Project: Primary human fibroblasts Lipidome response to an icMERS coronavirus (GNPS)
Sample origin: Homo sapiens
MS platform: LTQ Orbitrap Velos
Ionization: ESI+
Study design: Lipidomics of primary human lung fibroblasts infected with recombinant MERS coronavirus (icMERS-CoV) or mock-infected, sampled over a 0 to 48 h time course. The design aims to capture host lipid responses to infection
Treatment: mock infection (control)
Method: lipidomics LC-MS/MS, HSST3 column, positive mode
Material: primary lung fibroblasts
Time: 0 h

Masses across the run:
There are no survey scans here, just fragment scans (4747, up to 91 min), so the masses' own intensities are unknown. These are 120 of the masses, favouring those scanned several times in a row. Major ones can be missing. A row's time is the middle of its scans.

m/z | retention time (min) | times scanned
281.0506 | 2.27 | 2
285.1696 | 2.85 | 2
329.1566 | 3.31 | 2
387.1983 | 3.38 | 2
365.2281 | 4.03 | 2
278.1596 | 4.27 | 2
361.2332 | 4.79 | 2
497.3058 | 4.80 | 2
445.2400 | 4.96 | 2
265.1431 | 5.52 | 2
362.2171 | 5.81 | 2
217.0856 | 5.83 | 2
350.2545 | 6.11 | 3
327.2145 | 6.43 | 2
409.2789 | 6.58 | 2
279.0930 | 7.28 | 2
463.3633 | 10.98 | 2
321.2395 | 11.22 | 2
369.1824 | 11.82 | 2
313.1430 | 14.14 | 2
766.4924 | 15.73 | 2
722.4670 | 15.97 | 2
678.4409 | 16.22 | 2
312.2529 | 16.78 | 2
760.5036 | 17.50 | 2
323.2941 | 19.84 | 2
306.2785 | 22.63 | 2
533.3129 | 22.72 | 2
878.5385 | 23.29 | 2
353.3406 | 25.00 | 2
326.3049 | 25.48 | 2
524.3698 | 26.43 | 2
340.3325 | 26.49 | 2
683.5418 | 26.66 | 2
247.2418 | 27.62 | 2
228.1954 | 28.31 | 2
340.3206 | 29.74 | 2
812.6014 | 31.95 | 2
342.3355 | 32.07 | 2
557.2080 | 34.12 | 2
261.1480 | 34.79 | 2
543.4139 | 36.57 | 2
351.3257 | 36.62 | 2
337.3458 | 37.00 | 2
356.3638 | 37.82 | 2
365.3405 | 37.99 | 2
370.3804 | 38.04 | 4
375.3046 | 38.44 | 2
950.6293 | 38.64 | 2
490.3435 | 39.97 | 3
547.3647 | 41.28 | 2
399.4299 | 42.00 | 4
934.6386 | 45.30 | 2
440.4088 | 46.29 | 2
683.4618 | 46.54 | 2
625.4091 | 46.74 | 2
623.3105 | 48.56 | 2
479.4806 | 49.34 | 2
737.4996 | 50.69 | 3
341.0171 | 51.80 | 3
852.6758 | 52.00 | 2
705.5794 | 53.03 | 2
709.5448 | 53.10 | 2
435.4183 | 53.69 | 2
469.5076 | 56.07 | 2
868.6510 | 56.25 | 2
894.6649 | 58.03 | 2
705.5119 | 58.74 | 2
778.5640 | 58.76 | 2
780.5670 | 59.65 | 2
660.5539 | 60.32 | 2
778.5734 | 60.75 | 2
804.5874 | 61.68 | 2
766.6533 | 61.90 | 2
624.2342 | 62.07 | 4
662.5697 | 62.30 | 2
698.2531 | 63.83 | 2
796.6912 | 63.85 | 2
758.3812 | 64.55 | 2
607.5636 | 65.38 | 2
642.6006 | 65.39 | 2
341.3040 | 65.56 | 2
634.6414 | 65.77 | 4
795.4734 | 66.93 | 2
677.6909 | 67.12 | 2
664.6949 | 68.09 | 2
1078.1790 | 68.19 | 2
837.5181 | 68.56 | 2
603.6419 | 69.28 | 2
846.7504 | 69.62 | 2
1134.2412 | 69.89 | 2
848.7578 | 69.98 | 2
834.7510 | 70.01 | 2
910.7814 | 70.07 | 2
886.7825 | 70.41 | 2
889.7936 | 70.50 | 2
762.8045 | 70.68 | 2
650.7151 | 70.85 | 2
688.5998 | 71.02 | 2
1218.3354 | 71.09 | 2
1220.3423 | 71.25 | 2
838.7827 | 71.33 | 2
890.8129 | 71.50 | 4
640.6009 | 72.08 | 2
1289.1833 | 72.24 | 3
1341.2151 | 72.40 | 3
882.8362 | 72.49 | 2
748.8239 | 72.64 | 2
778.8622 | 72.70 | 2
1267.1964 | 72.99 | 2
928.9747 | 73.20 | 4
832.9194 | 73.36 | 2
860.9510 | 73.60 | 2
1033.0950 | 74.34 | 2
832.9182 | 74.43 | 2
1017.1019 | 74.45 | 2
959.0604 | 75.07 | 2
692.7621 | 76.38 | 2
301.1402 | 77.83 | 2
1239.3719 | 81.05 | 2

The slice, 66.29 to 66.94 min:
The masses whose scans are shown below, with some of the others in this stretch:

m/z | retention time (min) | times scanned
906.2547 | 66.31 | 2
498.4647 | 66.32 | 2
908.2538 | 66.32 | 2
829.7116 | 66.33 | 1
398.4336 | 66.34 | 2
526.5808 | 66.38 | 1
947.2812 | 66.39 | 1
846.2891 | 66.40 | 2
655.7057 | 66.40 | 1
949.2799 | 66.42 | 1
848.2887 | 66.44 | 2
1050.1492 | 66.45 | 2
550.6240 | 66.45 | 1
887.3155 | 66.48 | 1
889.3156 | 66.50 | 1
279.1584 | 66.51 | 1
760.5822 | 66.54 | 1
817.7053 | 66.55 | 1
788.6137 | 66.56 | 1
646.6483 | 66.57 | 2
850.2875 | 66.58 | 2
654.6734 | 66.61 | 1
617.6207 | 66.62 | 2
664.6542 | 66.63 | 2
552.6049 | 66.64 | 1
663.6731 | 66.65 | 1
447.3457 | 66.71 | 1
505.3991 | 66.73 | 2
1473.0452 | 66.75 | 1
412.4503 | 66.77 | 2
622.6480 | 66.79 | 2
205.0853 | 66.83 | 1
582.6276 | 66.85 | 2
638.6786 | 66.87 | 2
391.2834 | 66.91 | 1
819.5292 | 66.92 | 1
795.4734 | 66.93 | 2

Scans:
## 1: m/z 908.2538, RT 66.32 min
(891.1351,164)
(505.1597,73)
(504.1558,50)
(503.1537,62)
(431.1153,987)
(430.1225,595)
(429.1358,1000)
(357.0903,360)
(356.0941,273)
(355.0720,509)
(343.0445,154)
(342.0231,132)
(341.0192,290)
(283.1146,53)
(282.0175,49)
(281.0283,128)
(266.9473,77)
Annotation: Reads as siloxane background ion. This scan alone may not settle the call.

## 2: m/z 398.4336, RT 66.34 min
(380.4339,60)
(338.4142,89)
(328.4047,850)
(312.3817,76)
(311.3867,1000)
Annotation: Tentative composition C26H56NO+. This scan alone may not settle the call.

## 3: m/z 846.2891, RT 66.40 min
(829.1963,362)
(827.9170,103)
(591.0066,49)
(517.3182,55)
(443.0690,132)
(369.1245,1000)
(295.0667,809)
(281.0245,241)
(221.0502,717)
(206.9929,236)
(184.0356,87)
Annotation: Reads as siloxane background ion. This scan alone may not settle the call.

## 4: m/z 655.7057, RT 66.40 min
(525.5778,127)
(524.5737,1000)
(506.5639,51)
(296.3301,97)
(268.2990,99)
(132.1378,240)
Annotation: Reads as inorganic or metal-containing ion.

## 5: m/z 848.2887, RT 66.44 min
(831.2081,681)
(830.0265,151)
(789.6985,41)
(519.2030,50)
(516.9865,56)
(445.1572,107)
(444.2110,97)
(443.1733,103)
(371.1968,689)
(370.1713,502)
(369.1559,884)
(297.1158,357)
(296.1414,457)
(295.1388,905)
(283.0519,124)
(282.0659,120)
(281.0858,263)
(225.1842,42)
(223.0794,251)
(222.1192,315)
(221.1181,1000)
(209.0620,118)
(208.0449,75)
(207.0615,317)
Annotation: Reads as siloxane background ion. This scan alone may not settle the call.

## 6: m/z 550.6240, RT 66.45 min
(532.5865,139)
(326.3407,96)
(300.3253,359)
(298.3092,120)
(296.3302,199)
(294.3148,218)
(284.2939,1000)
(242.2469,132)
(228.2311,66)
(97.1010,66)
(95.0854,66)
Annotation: By mass alone: 97.1010 C7H13+, 95.0854 C7H11+. No confident formula. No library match.

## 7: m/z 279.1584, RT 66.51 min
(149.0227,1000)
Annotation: C16H23O4+; most likely C16H22O4 as [M+H]+. No structure assigned. Likely class: Benzene and substituted derivatives. This scan alone may not settle the call.
Assigned peaks: 149.0227 C8H5O3+ (C8H18O lost)

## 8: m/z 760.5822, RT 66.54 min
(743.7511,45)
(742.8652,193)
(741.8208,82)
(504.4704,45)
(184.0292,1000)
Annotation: Tentative composition C42H83NO8P+. This scan alone may not settle the call.

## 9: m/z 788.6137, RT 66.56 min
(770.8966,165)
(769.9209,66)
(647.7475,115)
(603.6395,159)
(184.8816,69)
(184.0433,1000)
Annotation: Tentative composition C44H87NO8P+.
Assigned peaks: 603.6395 C42H83O+ (C2H4NO7P lost)

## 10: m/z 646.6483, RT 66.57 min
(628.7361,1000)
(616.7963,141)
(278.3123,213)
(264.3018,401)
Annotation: The ion is C43H84NO2+. This scan alone may not settle the call. Some main peaks are unassigned, so the spectrum may be mixed.

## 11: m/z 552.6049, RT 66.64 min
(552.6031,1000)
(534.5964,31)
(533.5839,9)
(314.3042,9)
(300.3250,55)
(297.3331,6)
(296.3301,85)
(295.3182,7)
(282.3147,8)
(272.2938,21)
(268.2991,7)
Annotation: C37H78NO+ fits the precursor's mass; [M+H]+ of C37H77NO. Structure not assigned.
Assigned peaks: 268.2991 C18H38N+; 272.2938 C17H38NO+; 282.3147 C19H40N+; 296.3301 C20H42N+; 300.3250 C19H42NO+; 534.5964 C37H76N+ (H2O lost); 552.6031 C37H78NO+ (precursor)

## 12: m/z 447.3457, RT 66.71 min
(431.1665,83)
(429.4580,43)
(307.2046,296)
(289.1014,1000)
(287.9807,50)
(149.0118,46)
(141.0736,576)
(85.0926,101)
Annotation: Tentative composition C28H47O4+. This scan alone may not settle the call. Some main peaks are unassigned, so the spectrum may be mixed.

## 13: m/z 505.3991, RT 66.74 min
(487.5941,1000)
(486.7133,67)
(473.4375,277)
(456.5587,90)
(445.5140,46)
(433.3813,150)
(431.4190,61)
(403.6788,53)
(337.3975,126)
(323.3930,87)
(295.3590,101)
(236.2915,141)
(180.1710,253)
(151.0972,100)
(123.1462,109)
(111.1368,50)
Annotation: Tentative composition C30H53N2O4+. This scan alone may not settle the call.

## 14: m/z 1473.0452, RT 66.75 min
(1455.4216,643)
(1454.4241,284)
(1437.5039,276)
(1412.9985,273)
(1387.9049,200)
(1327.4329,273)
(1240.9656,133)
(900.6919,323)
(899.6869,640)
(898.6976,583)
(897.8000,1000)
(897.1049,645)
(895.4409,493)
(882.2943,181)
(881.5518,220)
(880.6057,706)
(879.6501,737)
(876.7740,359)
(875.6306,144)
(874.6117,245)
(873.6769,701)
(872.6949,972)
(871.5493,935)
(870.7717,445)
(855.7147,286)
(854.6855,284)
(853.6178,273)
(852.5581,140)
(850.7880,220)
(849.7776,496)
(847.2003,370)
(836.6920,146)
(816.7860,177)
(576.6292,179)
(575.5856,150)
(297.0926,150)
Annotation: Tentative composition C81H152NO17P2+. This ion alone may not settle the call. Some main peaks are unassigned, so the spectrum may be mixed.

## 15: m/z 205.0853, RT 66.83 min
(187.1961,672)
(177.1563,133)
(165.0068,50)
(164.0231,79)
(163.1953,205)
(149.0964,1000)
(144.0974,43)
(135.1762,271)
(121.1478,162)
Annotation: Tentative composition C12H13O3+. Some main peaks are unassigned, so the spectrum may be mixed.

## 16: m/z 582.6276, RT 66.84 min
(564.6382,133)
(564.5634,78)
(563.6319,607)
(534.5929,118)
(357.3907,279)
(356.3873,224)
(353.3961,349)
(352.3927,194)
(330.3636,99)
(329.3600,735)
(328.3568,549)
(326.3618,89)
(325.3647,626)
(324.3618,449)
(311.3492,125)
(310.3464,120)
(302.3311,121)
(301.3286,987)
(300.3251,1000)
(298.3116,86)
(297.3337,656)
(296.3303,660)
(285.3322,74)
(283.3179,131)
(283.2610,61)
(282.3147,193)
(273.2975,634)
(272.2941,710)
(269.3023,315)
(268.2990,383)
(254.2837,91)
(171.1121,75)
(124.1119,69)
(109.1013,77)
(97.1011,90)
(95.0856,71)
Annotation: By mass alone: 124.1119 C8H14N+, 109.1013 C8H13+, 97.1011 C7H13+, 95.0856 C7H11+. No confident formula. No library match.

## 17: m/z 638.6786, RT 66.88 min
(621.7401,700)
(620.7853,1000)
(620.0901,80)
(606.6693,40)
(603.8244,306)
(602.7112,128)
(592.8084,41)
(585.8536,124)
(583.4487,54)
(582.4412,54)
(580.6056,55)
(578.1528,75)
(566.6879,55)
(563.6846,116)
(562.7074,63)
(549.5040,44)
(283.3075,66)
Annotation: Tentative composition C42H88NO2+. This scan alone may not settle the call.

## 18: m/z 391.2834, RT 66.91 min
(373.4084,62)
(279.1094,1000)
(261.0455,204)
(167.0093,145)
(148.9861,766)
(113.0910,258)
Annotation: Tentative composition C24H39O4+. Some main peaks are unassigned, so the spectrum may be mixed.

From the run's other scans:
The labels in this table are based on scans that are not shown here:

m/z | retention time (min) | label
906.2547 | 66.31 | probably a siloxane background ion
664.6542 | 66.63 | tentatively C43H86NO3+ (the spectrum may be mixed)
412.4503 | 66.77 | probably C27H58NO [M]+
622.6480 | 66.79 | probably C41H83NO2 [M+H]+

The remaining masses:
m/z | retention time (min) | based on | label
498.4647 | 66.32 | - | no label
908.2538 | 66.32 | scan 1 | probably a siloxane background ion
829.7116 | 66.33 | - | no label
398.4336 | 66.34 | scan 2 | tentatively C26H56NO+
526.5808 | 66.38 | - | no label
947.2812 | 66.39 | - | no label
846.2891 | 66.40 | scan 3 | probably a siloxane background ion
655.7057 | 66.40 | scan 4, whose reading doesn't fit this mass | no label
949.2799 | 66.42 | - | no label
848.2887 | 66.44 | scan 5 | probably a siloxane background ion
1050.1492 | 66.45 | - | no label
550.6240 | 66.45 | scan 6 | no label
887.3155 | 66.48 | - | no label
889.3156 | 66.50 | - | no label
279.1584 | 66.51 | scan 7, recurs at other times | probably C16H22O4 [M+H]+ (perhaps background, or a peak's tail)
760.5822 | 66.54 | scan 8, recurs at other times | tentatively C42H83NO8P+ (perhaps background, or a peak's tail)
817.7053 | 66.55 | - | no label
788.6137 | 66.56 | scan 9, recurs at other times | tentatively C44H87NO8P+ (perhaps background, or a peak's tail)
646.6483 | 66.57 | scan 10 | probably C43H84NO2+ (the spectrum may be mixed)
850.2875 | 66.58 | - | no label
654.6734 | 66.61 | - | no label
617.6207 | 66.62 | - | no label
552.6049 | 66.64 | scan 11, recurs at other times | probably C37H77NO [M+H]+ (perhaps background, or a peak's tail)
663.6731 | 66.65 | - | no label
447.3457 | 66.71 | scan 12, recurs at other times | tentatively C28H47O4+ (the spectrum may be mixed) (perhaps background, or a peak's tail)
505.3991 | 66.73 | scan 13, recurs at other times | tentatively C30H53N2O4+ (perhaps background, or a peak's tail)
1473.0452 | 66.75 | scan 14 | tentatively C81H152NO17P2+ (the spectrum may be mixed)
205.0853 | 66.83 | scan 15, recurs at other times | tentatively C12H13O3+ (the spectrum may be mixed) (perhaps background, or a peak's tail)
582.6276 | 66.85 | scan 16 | no label
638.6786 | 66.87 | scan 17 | tentatively C42H88NO2+
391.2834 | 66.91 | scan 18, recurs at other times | tentatively C24H39O4+ (the spectrum may be mixed) (perhaps background, or a peak's tail)
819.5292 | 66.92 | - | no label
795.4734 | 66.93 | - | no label